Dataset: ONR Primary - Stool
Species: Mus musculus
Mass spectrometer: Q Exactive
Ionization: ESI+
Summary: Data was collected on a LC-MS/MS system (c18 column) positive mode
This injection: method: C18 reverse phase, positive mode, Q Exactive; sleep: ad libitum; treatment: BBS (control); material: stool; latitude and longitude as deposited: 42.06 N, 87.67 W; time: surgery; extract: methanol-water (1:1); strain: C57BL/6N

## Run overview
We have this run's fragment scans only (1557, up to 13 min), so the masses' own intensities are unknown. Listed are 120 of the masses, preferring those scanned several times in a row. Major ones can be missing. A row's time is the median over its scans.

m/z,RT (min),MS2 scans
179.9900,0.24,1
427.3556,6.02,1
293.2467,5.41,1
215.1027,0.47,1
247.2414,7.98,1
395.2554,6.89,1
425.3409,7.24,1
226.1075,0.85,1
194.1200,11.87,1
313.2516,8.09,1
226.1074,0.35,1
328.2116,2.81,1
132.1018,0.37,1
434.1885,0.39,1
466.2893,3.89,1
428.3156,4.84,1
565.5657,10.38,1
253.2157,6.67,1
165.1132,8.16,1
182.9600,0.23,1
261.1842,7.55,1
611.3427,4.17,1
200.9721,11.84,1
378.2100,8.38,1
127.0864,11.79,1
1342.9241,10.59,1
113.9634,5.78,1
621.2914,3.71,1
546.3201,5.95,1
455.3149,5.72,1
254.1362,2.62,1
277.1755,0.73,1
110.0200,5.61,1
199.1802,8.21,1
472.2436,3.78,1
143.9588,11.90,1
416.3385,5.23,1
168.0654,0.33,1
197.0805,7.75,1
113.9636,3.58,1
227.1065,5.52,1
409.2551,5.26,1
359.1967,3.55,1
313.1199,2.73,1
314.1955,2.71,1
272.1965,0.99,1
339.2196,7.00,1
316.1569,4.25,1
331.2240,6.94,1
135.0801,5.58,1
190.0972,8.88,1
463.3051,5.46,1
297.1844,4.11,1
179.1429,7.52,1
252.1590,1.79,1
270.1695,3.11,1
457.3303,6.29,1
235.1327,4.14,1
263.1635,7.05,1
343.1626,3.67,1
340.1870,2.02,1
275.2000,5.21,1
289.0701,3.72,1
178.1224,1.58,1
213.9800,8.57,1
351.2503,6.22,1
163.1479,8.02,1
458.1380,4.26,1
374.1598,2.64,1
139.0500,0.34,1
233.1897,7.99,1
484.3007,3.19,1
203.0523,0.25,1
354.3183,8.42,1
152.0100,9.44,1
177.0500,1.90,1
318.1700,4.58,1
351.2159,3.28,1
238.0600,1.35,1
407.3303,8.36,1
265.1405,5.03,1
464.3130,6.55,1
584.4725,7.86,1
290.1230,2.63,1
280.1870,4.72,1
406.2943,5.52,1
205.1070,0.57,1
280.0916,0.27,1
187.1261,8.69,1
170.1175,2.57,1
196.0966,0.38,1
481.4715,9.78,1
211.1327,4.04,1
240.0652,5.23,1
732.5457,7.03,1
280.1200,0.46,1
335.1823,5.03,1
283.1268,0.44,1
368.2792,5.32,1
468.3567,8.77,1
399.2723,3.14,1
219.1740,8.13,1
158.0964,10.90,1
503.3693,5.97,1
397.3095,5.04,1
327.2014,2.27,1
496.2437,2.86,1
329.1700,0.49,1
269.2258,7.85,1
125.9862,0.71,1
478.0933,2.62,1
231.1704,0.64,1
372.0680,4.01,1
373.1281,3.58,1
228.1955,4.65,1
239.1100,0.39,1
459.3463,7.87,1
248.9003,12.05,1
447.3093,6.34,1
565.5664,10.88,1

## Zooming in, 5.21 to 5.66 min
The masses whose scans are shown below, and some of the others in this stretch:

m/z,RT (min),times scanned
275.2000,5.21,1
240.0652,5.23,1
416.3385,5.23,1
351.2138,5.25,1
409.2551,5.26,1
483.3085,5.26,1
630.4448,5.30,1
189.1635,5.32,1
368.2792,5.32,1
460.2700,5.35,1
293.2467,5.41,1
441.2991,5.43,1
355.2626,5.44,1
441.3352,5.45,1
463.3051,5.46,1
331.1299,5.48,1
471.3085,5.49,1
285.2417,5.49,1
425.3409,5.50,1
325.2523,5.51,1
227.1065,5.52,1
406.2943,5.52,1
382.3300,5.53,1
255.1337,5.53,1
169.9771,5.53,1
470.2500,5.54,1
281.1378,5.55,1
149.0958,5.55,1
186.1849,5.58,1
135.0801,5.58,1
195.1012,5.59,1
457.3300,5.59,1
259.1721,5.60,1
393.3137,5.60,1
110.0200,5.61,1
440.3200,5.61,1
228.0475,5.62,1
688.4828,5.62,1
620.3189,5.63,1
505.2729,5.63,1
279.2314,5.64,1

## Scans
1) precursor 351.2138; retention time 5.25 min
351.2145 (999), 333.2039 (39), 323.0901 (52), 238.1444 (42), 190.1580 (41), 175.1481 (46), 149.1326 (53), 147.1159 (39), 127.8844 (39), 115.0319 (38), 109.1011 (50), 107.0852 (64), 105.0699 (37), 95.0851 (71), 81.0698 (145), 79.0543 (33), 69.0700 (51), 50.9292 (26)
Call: The ion is C18H32NaO5+. This ion alone may not settle the call.
Peak assignments: 351.2145 C18H32NaO5+ precursor; 333.2039 C18H30NaO4+ (loss of H2O); 175.1481 C13H19+; 149.1326 C11H17+; 147.1159 C11H15+; 109.1011 C8H13+; 107.0852 C8H11+; 105.0699 C8H9+; 95.0851 C7H11+; 81.0698 C6H9+; 79.0543 C6H7+; 69.0700 C5H9+

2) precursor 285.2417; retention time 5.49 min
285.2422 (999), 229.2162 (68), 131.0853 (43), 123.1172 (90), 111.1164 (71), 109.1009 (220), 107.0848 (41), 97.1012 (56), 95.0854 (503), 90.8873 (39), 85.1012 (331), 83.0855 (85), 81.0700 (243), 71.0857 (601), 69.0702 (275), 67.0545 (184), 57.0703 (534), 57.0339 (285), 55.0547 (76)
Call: The ion is C17H33O3+.
Peak assignments: 285.2422 C17H33O3+ precursor; 229.2162 C14H29O2+ (loss of C3H4O); 131.0853 C10H11+; 123.1172 C9H15+; 111.1164 C8H15+; 109.1009 C8H13+; 107.0848 C8H11+; 97.1012 C7H13+; 95.0854 C7H11+; 85.1012 C6H13+; 83.0855 C6H11+; 81.0700 C6H9+; 71.0857 C5H11+; 69.0702 C5H9+; 67.0545 C5H7+; 57.0703 C4H9+; 57.0339 C3H5O+; 55.0547 C4H7+

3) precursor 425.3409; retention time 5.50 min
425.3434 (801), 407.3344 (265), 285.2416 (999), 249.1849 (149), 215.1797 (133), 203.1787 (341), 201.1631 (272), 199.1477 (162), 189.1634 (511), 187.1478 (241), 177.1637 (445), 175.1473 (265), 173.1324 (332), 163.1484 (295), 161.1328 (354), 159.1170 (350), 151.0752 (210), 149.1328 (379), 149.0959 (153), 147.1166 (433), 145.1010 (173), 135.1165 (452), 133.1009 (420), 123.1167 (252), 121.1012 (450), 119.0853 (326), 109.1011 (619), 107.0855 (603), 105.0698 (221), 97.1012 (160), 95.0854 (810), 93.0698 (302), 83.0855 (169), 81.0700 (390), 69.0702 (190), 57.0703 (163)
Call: The ion is C29H45O2+.
Peak assignments: 425.3434 C29H45O2+ precursor; 249.1849 C16H25O2+; 215.1797 C16H23+; 203.1787 C15H23+; 201.1631 C15H21+; 199.1477 C15H19+; 189.1634 C14H21+; 187.1478 C14H19+; 177.1637 C13H21+; 175.1473 C13H19+; 173.1324 C13H17+; 163.1484 C12H19+; 161.1328 C12H17+; 159.1170 C12H15+; 151.0752 C9H11O2+; 149.1328 C11H17+; 149.0959 C10H13O+; 147.1166 C11H15+; 145.1010 C11H13+; 135.1165 C10H15+; 133.1009 C10H13+; 123.1167 C9H15+; 121.1012 C9H13+; 119.0853 C9H11+; 109.1011 C8H13+; 107.0855 C8H11+; 105.0698 C8H9+; 97.1012 C7H13+; 95.0854 C7H11+; 93.0698 C7H9+; 83.0855 C6H11+; 81.0700 C6H9+; 69.0702 C5H9+; 57.0703 C4H9+

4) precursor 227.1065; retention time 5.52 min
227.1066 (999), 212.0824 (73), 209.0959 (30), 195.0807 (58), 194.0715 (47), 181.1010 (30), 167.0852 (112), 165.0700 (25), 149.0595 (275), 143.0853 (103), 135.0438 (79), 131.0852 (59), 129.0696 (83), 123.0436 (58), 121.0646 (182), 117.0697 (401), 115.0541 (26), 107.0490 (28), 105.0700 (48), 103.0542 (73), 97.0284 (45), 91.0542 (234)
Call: [M+H]+ of C15H14O2; best candidate, uncertain: Pinosylvin methyl ether, COc1cc(O)cc(C=Cc2ccccc2)c1.
Peak assignments: 227.1066 C15H15O2+ precursor; 212.0824 C14H12O2+•; 209.0959 C15H13O+ (loss of H2O); 195.0807 C14H11O+ (loss of CH4O); 194.0715 C14H10O+•; 181.1010 C14H13+ (loss of CH2O2); 167.0852 C13H11+ (loss of C2H4O2); 165.0700 C13H9+ (loss of C2H6O2); 149.0595 C9H9O2+ (loss of C6H6); 143.0853 C11H11+ (loss of C4H4O2); 135.0438 C8H7O2+ (loss of C7H8); 131.0852 C10H11+ (loss of C5H4O2); 129.0696 C10H9+ (loss of C5H6O2); 123.0436 C7H7O2+; 121.0646 C8H9O+; 117.0697 C9H9+; 115.0541 C9H7+; 107.0490 C7H7O+; 105.0700 C8H9+; 103.0542 C8H7+; 97.0284 C5H5O2+; 91.0542 C7H7+
Ranked candidates for C15H14O2 [M+H]+: Pinosylvin methyl ether, COc1cc(O)cc(C=Cc2ccccc2)c1 65%; C=C1C(OC)=CC(=O)C1C=Cc1ccccc1 4%; 5-methoxy-2-[(E)-2-phenylethenyl]phenol, COc1ccc(C=Cc2ccccc2)c(O)c1 3%; other 28%

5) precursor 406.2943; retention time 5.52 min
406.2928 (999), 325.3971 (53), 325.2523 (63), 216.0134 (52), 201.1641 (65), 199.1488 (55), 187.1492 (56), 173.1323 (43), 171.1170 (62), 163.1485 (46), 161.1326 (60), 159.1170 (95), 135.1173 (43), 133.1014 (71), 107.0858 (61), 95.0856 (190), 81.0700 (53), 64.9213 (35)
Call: Ion formula probably C24H40NO4+.
Peak assignments: 406.2928 C24H40NO4+ precursor; 325.2523 C23H33O+; 201.1641 C15H21+; 199.1488 C15H19+; 173.1323 C13H17+; 171.1170 C13H15+; 163.1485 C12H19+; 161.1326 C12H17+; 159.1170 C12H15+; 135.1173 C10H15+; 133.1014 C10H13+; 107.0858 C8H11+; 95.0856 C7H11+; 81.0700 C6H9+

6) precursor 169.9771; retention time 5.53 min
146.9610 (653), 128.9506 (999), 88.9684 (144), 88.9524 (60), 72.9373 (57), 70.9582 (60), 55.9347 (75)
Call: Likely inorganic or metal-containing ion.

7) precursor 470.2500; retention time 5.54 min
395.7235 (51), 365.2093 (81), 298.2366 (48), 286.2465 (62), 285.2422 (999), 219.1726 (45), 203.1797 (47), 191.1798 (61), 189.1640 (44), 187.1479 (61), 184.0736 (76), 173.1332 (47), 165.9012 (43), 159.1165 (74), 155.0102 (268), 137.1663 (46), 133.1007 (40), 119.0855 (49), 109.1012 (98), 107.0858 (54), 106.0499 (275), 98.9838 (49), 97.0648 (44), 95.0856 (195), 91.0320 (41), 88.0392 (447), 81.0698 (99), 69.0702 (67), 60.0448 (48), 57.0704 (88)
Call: Tentatively the lipid LPS 14:0 (C20H40NO9P, [M+H]+).
Peak assignments: 365.2093 C17H34O6P+; 298.2366 C17H32NO3+; 285.2422 C17H33O3+; 203.1797 C15H23+; 191.1798 C14H23+; 189.1640 C14H21+; 187.1479 C14H19+; 184.0736 C5H15NO4P+; 173.1332 C13H17+; 159.1165 C12H15+; 155.0102 C3H8O5P+; 133.1007 C10H13+; 119.0855 C9H11+; 109.1012 C8H13+; 107.0858 C8H11+; 106.0499 C3H8NO3+; 98.9838 H4O4P+; 97.0648 C6H9O+; 95.0856 C7H11+; 88.0392 C3H6NO2+; 81.0698 C6H9+; 69.0702 C5H9+; 60.0448 C2H6NO+; 57.0704 C4H9+

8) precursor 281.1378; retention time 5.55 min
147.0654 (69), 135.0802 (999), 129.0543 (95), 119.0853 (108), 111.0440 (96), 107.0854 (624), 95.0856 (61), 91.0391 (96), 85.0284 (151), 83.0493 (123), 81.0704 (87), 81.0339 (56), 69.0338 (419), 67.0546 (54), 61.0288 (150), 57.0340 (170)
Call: The ion is C15H21O5+.
Peak assignments: 147.0654 C6H11O4+; 135.0802 C9H11O+; 129.0543 C6H9O3+; 119.0853 C9H11+; 111.0440 C6H7O2+; 107.0854 C8H11+; 95.0856 C7H11+; 91.0391 C3H7O3+; 85.0284 C4H5O2+; 83.0493 C5H7O+; 81.0704 C6H9+; 81.0339 C5H5O+; 69.0338 C4H5O+; 67.0546 C5H7+; 61.0288 C2H5O2+; 57.0340 C3H5O+
Ranked candidates for C15H22O6 [M+H-H2O]+: Cc1ccc(C2OC(CO)C(O)C(C(O)CO)O2)cc1C 27%; Cc1ccc(C2OCC(O)C(C(O)C(O)CO)O2)cc1C 9%; Cc1ccc(C2OCC(O)C(C(O)C(O)CO)O2)c(C)c1 7%; other 57%

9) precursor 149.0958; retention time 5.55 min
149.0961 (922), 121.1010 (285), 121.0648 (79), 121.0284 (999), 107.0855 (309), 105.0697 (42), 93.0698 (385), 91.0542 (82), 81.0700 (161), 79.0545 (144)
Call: The ion is C10H13O+.
Peak assignments: 149.0961 C10H13O+ precursor; 121.1010 C9H13+ (loss of CO); 121.0648 C8H9O+ (loss of C2H4); 107.0855 C8H11+ (loss of C2H2O); 105.0697 C8H9+ (loss of C2H4O); 93.0698 C7H9+ (loss of C3H4O); 91.0542 C7H7+ (loss of C3H6O); 81.0700 C6H9+ (loss of C4H4O); 79.0545 C6H7+ (loss of C4H6O)
Ranked candidates for C10H14O2 [M+H-H2O]+: Perillic acid, C=C(C)C1CC=C(C(=O)O)CC1 28%; other 72%

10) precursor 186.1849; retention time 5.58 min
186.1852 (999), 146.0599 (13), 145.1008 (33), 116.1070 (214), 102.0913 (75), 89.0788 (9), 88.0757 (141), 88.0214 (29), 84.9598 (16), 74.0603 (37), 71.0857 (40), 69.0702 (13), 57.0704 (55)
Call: Tentatively undecanamide, CCCCCCCCCCC(N)=O or a related isomer (C11H23NO, [M+H]+).
Peak assignments: 186.1852 C11H24NO+ precursor; 116.1070 C6H14NO+ (loss of C5H10); 102.0913 C5H12NO+ (loss of C6H12); 88.0757 C4H10NO+ (loss of C7H14); 74.0603 C3H8NO+; 71.0857 C5H11+; 69.0702 C5H9+; 57.0704 C4H9+

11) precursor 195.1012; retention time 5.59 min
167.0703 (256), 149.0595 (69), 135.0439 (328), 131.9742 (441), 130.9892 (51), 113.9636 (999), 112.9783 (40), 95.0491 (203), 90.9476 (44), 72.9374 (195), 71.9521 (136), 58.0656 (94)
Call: C11H15O3+; most likely C11H14O3 as [M+H]+. No structure assigned. Much of the strong signal is not assigned to this ion.

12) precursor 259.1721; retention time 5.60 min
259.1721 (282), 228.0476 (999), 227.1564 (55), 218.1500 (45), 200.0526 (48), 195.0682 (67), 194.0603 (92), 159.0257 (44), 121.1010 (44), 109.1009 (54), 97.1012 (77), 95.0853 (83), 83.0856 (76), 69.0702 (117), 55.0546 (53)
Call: Fragments with one fitting formula: 109.1009 C8H13+, 97.1012 C7H13+, 95.0853 C7H11+, 83.0856 C6H11+, 69.0702 C5H9+, 55.0546 C4H7+.

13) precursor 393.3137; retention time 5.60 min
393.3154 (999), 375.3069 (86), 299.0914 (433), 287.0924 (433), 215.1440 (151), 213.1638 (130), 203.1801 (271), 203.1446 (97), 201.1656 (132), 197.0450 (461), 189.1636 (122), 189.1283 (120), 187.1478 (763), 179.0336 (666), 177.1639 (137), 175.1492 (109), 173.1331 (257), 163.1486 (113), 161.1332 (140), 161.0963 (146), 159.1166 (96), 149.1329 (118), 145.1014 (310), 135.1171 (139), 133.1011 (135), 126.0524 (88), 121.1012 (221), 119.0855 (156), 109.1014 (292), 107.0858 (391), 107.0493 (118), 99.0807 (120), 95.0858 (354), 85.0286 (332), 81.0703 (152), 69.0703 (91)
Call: Ion formula probably C28H41O+. This ion alone may not settle the call.
Peak assignments: 393.3154 C28H41O+ precursor; 213.1638 C16H21+; 203.1801 C15H23+; 189.1636 C14H21+; 187.1478 C14H19+; 177.1639 C13H21+; 173.1331 C13H17+; 163.1486 C12H19+; 161.1332 C12H17+; 161.0963 C11H13O+; 159.1166 C12H15+; 149.1329 C11H17+; 145.1014 C11H13+; 135.1171 C10H15+; 133.1011 C10H13+; 121.1012 C9H13+; 119.0855 C9H11+; 109.1014 C8H13+; 107.0858 C8H11+; 107.0493 C7H7O+; 99.0807 C6H11O+; 95.0858 C7H11+; 81.0703 C6H9+; 69.0703 C5H9+

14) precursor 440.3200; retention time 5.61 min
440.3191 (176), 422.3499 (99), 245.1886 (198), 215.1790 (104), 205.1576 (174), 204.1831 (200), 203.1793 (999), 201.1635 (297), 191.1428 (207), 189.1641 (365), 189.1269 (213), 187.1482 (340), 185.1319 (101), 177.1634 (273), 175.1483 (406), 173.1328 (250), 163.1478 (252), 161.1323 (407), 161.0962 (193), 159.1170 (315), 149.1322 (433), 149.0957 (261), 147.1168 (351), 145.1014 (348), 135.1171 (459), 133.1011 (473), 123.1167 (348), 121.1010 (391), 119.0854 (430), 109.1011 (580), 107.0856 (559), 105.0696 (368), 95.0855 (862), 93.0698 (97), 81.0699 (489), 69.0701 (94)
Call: Fragments with one fitting formula: 173.1328 C13H17+, 163.1478 C12H19+, 161.1323 C12H17+, 159.1170 C12H15+, 149.1322 C11H17+, 149.0957 C10H13O+, 147.1168 C11H15+, 145.1014 C11H13+, 135.1171 C10H15+, 133.1011 C10H13+, 123.1167 C9H15+, 121.1010 C9H13+, 119.0854 C9H11+, 109.1011 C8H13+, 107.0856 C8H11+, 105.0696 C8H9+, 95.0855 C7H11+, 93.0698 C7H9+, 81.0699 C6H9+, 69.0701 C5H9+. Formula candidates: C25H46NO3S+, score 0.27; C21H46NO8+, score 0.26.

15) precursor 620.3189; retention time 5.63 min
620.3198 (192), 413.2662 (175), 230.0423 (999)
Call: Formula candidates: C29H51NO11P+, score 0.53. The first would be C29H50NO11P as [M+H]+. Assuming C29H51NO11P+: fragment formulas: 413.2662 C19H42O7P+, 230.0423 C5H13NO7P+.

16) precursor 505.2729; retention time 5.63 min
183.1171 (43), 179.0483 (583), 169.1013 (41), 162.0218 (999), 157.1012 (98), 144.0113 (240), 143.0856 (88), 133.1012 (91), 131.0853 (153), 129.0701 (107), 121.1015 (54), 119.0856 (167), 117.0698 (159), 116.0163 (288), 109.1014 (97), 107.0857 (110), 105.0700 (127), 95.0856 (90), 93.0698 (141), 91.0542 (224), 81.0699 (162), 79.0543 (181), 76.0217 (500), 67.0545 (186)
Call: Ion formula probably C27H41N2O5S+.
Peak assignments: 183.1171 C14H15+; 169.1013 C13H13+; 162.0218 C5H8NO3S+; 157.1012 C12H13+; 144.0113 C5H6NO2S+; 143.0856 C11H11+; 133.1012 C10H13+; 131.0853 C10H11+; 129.0701 C10H9+; 121.1015 C9H13+; 119.0856 C9H11+; 117.0698 C9H9+; 116.0163 C4H6NOS+; 109.1014 C8H13+; 107.0857 C8H11+; 105.0700 C8H9+; 95.0856 C7H11+; 93.0698 C7H9+; 91.0542 C7H7+; 81.0699 C6H9+; 79.0543 C6H7+; 76.0217 C2H6NS+; 67.0545 C5H7+

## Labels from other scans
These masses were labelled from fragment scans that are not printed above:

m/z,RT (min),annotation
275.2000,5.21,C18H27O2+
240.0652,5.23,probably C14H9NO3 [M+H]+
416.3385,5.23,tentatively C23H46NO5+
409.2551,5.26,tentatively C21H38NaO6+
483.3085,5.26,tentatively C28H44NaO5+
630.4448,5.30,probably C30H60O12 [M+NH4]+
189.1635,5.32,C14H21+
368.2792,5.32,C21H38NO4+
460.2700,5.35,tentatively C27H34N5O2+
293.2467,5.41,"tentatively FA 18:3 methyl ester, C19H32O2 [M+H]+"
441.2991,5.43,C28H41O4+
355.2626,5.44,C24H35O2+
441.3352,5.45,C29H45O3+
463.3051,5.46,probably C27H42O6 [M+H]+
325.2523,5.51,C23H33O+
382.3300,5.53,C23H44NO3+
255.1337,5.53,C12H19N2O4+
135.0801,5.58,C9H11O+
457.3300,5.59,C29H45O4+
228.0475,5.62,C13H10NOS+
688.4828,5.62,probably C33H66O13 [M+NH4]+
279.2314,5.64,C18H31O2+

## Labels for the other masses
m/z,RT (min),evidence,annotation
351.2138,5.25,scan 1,probably C18H32NaO5+
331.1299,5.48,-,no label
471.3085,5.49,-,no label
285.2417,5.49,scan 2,C17H33O3+
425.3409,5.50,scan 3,C29H45O2+
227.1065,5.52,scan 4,"tentatively Pinosylvin methyl ether, C15H14O2 [M+H]+"
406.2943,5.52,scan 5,tentatively C24H40NO4+
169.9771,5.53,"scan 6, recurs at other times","probably an inorganic or metal-containing ion (perhaps background, or a peak's tail)"
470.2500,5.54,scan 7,"tentatively LPS 14:0, C20H40NO9P [M+H]+"
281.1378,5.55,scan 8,C15H21O5+
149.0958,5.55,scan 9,C10H13O+
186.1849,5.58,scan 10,"tentatively undecanamide or an isomer, C11H23NO [M+H]+"
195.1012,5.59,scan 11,probably C11H14O3 [M+H]+ (the spectrum may be mixed)
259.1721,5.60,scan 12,no label
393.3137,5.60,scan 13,tentatively C28H41O+
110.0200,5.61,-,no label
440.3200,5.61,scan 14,no label
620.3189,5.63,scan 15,no label
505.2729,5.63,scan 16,tentatively C27H41N2O5S+